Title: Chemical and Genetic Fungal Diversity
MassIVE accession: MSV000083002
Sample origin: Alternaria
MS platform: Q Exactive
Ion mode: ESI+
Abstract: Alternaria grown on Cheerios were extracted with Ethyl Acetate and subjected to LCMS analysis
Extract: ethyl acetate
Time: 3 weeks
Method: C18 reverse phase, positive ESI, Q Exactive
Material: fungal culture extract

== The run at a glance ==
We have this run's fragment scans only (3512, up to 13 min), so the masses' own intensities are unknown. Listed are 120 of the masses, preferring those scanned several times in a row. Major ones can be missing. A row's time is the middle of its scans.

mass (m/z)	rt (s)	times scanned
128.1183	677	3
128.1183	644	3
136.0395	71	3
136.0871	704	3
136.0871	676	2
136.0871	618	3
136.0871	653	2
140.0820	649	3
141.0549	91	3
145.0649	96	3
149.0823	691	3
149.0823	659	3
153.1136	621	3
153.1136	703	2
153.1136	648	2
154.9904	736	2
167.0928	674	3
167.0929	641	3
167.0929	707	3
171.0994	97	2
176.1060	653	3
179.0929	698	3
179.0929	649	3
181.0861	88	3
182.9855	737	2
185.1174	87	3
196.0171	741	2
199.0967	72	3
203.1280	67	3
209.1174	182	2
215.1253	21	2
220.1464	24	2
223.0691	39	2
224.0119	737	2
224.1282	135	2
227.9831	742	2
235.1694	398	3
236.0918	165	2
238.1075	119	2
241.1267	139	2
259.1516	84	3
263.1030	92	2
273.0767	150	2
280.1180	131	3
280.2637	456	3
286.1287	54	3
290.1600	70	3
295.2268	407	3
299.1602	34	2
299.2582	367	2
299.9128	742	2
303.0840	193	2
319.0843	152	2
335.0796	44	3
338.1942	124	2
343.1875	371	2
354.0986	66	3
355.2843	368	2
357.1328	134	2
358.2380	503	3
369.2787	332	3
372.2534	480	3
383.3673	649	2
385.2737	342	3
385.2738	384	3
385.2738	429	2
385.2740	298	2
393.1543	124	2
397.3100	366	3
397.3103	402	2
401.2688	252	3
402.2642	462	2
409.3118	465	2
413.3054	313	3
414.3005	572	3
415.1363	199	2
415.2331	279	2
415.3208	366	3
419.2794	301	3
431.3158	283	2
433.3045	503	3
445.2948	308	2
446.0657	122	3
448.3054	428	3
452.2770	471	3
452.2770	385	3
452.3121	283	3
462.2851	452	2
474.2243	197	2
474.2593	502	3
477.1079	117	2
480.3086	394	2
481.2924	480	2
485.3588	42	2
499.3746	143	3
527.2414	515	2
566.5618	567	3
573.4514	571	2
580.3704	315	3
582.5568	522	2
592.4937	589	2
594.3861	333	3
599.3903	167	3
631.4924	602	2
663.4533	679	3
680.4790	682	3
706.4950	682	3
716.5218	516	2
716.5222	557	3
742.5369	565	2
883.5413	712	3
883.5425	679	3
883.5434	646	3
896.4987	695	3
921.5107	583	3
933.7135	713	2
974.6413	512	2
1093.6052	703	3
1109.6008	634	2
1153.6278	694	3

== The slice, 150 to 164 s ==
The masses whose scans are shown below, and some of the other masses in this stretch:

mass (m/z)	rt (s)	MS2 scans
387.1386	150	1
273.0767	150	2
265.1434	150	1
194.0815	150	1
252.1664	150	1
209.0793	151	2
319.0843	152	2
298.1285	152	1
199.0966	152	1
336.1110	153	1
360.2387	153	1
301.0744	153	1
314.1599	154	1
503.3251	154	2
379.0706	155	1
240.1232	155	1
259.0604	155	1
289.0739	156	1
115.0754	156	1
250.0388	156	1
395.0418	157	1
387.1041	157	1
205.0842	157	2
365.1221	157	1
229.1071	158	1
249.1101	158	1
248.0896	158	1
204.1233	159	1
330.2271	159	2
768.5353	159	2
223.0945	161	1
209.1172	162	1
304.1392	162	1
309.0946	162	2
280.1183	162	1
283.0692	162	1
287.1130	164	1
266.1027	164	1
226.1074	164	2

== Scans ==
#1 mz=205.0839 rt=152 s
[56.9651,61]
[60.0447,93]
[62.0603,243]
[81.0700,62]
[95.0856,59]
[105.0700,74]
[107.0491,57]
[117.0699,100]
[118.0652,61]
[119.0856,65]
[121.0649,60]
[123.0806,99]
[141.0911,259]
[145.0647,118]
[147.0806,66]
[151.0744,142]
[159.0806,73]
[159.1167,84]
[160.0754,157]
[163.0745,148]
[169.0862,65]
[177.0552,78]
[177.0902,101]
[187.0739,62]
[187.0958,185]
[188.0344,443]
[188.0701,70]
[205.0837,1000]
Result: Ion formula probably C10H14NaO3+. A better scan would help confirm this.

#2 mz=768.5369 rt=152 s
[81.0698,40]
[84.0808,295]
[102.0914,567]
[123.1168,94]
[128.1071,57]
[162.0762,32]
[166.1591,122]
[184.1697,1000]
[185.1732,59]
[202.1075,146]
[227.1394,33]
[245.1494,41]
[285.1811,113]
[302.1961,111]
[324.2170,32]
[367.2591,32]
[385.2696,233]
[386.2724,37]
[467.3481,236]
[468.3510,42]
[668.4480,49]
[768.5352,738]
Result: By mass alone: 166.1591 C11H20N+, 128.1071 C7H14NO+, 123.1168 C9H15+, 102.0914 C5H12NO+, 84.0808 C5H10N+. Possible markers: 84.0808 (lysine or pipecolate immonium). No confident formula. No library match.

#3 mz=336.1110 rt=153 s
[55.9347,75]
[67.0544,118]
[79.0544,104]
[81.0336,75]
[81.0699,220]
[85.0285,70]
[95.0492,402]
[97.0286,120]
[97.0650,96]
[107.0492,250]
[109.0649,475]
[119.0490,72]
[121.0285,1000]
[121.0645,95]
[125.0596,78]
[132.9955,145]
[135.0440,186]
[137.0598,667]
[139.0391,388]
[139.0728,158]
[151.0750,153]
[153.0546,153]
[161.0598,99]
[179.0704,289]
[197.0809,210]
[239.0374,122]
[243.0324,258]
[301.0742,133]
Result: Likely calcium adduct ion: CaC15H22NO5+. Confidence 0.53.

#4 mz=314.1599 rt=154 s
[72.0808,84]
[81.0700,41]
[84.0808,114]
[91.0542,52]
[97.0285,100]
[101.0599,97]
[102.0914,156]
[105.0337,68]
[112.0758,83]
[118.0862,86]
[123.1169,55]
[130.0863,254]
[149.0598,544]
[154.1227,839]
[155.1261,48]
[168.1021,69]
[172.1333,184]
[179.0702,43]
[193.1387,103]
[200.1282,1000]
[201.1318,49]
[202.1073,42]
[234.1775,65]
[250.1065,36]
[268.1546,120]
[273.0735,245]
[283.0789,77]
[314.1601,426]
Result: Likely formula C15H23NO6 ([M+H]+, ion C15H24NO6+). Confidence 0.97. Likely class: Carboxylic acids and derivatives.
Annotated peaks:
  m/z 72.0808 C4H10N+
  m/z 81.0700 C6H9+
  m/z 84.0808 C5H10N+
  m/z 91.0542 C7H7+
  m/z 97.0285 C5H5O2+
  m/z 101.0599 C5H9O2+
  m/z 102.0914 C5H12NO+
  m/z 105.0337 C7H5O+
  m/z 112.0758 C6H10NO+
  m/z 118.0862 C5H12NO2+
  m/z 123.1169 C9H15+
  m/z 130.0863 C6H12NO2+
  m/z 149.0598 C9H9O2+
  m/z 154.1227 C9H16NO+
  m/z 168.1021 C9H14NO2+
  m/z 172.1333 C9H18NO2+
  m/z 179.0702 C10H11O3+
  m/z 200.1282 C10H18NO3+
  m/z 202.1073 C9H16NO4+
  m/z 268.1546 C14H22NO4+
  m/z 314.1601 C15H24NO6+ (precursor)

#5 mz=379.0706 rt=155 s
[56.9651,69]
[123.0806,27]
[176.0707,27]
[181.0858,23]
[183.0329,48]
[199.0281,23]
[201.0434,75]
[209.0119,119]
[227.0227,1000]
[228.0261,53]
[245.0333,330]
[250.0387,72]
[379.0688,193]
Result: Reads as metal adduct ion. Confidence 0.76.

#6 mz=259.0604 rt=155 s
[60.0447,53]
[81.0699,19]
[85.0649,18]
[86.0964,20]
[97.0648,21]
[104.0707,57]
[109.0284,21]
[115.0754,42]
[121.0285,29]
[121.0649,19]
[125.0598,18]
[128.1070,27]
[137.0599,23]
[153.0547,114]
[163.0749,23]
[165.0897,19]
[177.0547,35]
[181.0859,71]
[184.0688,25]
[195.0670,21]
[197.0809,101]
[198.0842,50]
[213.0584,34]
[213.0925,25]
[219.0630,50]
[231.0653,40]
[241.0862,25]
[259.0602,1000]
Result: Losses from the precursor: CO to 231.0653. By mass alone: 153.0547 C8H9O3+, 137.0599 C8H9O2+, 121.0649 C8H9O+, 109.0284 C6H5O2+, 104.0707 C4H10NO2+, 60.0447 C2H6NO+. No confident formula. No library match.

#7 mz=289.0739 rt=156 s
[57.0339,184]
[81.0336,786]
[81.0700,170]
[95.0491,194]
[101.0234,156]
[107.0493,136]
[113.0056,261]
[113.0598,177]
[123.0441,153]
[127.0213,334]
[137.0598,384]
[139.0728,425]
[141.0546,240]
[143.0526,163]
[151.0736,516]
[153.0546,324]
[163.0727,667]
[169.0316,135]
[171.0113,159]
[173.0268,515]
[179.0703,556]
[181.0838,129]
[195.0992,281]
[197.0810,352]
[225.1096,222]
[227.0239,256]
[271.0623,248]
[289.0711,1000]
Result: Losses from the precursor: H2O to 271.0623, C6H10O5 to 127.0213. By mass alone: 153.0546 C8H9O3+, 141.0546 C7H9O3+, 123.0441 C7H7O2+, 113.0598 C6H9O2+, 107.0493 C7H7O+, 101.0234 C4H5O3+, 95.0491 C6H7O+, 81.0700 C6H9+, 81.0336 C5H5O+, 57.0339 C3H5O+. No confident formula. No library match.

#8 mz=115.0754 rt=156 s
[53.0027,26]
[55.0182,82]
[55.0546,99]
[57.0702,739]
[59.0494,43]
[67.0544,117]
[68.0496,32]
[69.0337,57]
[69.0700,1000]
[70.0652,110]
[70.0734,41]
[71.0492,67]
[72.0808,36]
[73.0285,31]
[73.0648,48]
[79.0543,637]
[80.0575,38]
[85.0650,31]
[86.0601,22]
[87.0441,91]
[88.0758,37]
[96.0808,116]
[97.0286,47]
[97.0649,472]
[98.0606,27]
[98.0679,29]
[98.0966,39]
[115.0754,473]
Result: Losses from the precursor: H2O to 97.0649, 2 H2O to 79.0543, CH2O2 to 69.0700. By mass alone: 97.0649 C6H9O+, 87.0441 C4H7O2+, 71.0492 C4H7O+, 70.0652 C4H8N+, 69.0700 C5H9+, 69.0337 C4H5O+, 67.0544 C5H7+, 57.0702 C4H9+, 55.0546 C4H7+, 55.0182 C3H3O+. No confident formula. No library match.

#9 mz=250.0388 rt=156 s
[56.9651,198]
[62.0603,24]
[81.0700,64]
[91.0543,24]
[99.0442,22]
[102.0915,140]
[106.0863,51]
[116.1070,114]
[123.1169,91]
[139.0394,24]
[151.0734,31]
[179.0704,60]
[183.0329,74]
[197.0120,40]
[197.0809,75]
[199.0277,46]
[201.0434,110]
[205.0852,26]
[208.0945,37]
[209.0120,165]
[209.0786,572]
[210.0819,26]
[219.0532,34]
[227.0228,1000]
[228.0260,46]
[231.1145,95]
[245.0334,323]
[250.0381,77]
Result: By mass alone: 81.0700 C6H9+. No confident formula. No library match.

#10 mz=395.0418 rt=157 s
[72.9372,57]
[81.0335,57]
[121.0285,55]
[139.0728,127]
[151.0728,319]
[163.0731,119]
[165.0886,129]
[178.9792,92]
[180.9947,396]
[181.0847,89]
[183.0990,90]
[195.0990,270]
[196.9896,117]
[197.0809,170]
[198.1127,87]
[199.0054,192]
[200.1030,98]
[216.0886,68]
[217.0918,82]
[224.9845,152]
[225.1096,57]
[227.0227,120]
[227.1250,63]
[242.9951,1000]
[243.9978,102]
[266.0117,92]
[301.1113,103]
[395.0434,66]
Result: Likely iron adduct ion: FeC16H19O8+. Confidence 0.52.

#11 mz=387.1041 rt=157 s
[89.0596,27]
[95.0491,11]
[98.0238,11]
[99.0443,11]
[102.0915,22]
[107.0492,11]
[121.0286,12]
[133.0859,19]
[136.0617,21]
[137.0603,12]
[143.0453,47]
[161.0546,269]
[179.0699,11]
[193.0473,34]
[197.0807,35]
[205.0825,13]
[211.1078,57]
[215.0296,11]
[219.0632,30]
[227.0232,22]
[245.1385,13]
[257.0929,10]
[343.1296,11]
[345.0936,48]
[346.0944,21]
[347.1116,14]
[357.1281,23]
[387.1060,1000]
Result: Ion formula probably C18H20NaO8+. This ion alone may not settle the call.

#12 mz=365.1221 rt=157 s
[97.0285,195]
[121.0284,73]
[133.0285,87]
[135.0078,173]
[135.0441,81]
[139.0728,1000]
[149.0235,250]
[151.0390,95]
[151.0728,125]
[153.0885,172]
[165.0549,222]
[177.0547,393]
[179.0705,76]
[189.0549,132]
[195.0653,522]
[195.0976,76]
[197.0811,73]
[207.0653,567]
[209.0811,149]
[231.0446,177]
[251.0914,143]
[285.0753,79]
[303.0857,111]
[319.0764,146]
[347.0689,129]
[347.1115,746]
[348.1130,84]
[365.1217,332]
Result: Ion formula probably C18H21O8+. Confidence 0.77.
Annotated peaks:
  m/z 97.0285 C5H5O2+
  m/z 121.0284 C7H5O2+
  m/z 133.0285 C8H5O2+
  m/z 135.0441 C8H7O2+
  m/z 149.0235 C8H5O3+
  m/z 151.0390 C8H7O3+
  m/z 165.0549 C9H9O3+
  m/z 177.0547 C10H9O3+
  m/z 179.0705 C10H11O3+
  m/z 189.0549 C11H9O3+
  m/z 195.0653 C10H11O4+
  m/z 197.0811 C10H13O4+
  m/z 207.0653 C11H11O4+
  m/z 209.0811 C11H13O4+
  m/z 251.0914 C13H15O5+
  m/z 285.0753 C16H13O5+
  m/z 303.0857 C16H15O6+
  m/z 365.1217 C18H21O8+ (precursor)

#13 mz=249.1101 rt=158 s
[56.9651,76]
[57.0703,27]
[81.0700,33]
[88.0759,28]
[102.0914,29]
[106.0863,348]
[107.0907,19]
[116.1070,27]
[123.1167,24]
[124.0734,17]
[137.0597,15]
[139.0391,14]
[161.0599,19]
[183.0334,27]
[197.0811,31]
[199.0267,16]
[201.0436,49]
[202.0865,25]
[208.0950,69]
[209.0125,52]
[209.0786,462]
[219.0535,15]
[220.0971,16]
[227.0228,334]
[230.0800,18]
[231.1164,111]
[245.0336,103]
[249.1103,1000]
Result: Ion formula C12H18NaO4+; adduct and structure open. This ion alone may not settle the call.

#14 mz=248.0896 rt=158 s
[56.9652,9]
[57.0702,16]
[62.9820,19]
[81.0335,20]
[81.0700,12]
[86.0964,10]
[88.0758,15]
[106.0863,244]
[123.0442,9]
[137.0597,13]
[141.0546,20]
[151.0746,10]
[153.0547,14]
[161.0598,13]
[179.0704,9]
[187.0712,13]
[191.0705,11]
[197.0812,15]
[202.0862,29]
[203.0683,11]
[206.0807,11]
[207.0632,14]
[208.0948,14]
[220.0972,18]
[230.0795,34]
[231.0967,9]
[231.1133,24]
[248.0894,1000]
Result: Likely formula C11H15NO4 ([M+Na]+, ion C11H15NNaO4+). A better scan would help confirm this. Confidence 0.86.
Annotated peaks:
  m/z 57.0702 C4H9+
  m/z 81.0335 C5H5O+
  m/z 81.0700 C6H9+
  m/z 88.0758 C4H10NO+
  m/z 106.0863 C4H12NO2+
  m/z 137.0597 C8H9O2+
  m/z 141.0546 C7H9O3+
  m/z 153.0547 C8H9O3+
  m/z 161.0598 C10H9O2+
  m/z 191.0705 C11H11O3+
  m/z 197.0812 C10H13O4+
  m/z 203.0683 C10H12NaO3+
  m/z 206.0807 C11H12NO3+
  m/z 207.0632 C9H12NaO4+
  m/z 230.0795 C11H13NNaO3+
  m/z 248.0894 C11H15NNaO4+ (precursor)

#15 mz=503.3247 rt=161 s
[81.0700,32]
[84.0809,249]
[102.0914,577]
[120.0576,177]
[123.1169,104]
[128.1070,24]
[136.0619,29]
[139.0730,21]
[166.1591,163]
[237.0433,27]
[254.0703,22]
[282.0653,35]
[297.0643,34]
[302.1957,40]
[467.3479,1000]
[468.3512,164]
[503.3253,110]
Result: Losses from the precursor: HCl to 467.3479. By mass alone: 166.1591 C11H20N+, 123.1169 C9H15+, 102.0914 C5H12NO+, 84.0809 C5H10N+. Possible markers: 84.0809 (lysine or pipecolate immonium). No confident formula. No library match.

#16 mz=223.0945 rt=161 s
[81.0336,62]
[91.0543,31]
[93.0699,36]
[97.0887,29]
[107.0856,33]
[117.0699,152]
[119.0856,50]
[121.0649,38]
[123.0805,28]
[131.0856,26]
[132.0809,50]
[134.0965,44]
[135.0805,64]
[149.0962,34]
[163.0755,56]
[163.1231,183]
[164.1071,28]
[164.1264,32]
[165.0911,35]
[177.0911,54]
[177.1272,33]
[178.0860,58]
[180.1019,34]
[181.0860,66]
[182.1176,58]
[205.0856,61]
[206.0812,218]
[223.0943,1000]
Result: Ion formula probably C10H16NaO4+. A better scan would help confirm this.

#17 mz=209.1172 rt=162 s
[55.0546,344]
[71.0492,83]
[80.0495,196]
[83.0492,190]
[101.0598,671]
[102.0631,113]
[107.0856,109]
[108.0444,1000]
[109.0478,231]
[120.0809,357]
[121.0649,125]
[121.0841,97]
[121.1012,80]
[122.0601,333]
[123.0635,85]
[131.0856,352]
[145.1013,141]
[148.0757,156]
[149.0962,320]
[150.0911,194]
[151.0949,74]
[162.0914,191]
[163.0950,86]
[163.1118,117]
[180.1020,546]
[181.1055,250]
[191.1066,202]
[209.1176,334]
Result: Losses from the precursor: H2O to 191.1066, CH2O2 to 163.1118, C2H4O2 to 149.0962, CH2O2 + H2O to 145.1013. By mass alone: 163.1118 C11H15O+, 150.0911 C9H12NO+, 149.0962 C10H13O+, 145.1013 C11H13+, 131.0856 C10H11+, 121.1012 C9H13+, 121.0649 C8H9O+, 107.0856 C8H11+, 101.0598 C5H9O2+, 83.0492 C5H7O+, 71.0492 C4H7O+, 55.0546 C4H7+. No confident formula. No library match.

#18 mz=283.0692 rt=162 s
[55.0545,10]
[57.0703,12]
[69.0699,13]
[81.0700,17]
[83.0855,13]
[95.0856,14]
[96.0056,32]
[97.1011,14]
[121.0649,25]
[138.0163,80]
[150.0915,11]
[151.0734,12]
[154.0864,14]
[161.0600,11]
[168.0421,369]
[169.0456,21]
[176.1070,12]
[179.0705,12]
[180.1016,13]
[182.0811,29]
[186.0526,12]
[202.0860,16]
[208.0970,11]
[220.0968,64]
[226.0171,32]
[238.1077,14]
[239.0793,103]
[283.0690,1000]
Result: Ion formula probably C13H12N2NaO4+. Confidence 0.56.
Annotated peaks:
  m/z 81.0700 C6H9+
  m/z 96.0056 C2H3NNaO2+
  m/z 121.0649 C8H9O+
  m/z 138.0163 C4H5NNaO3+
  m/z 168.0421 C9H7NNaO+
  m/z 202.0860 C12H12NO2+
  m/z 239.0793 C12H12N2NaO2+
  m/z 283.0690 C13H12N2NaO4+ (precursor)

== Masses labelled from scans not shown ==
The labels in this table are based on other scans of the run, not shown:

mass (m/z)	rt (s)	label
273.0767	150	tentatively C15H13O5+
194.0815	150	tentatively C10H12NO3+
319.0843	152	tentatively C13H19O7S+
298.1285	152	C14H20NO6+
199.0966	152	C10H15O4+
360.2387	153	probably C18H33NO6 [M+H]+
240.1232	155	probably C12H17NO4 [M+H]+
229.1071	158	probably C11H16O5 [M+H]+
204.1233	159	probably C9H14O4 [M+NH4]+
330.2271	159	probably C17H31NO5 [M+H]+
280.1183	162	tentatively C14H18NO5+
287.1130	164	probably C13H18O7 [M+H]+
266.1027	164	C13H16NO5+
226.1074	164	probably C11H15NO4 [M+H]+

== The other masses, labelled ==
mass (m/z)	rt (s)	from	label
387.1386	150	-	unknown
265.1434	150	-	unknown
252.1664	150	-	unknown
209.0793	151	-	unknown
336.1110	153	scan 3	probably a calcium adduct ion
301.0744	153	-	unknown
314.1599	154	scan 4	probably C15H23NO6 [M+H]+
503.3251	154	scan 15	unknown
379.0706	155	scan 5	probably a metal adduct ion
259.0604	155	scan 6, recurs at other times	unknown (perhaps background, or a peak's tail)
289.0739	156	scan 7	unknown
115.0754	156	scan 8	unknown
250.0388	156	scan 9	unknown
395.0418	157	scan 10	probably an iron adduct ion
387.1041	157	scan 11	tentatively C18H20NaO8+
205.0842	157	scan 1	tentatively C10H14NaO3+
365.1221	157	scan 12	tentatively C18H21O8+
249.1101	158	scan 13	probably C12H18NaO4+
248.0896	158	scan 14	probably C11H15NO4 [M+Na]+
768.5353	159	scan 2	unknown
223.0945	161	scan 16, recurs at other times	tentatively C10H16NaO4+ (perhaps background, or a peak's tail)
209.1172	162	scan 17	unknown
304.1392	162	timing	probably [M+NH4]+ of the molecule that gives 287.1130 (C13H18O7)
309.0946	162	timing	probably [M+Na]+ of the molecule that gives 287.1130 (C13H18O7)
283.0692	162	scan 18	tentatively C13H12N2NaO4+

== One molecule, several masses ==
- At 164 s, 3 masses probably come from one molecule, C13H18O7: 287.1130 [M+H]+, 309.0946 [M+Na]+ and 304.1392 [M+NH4]+.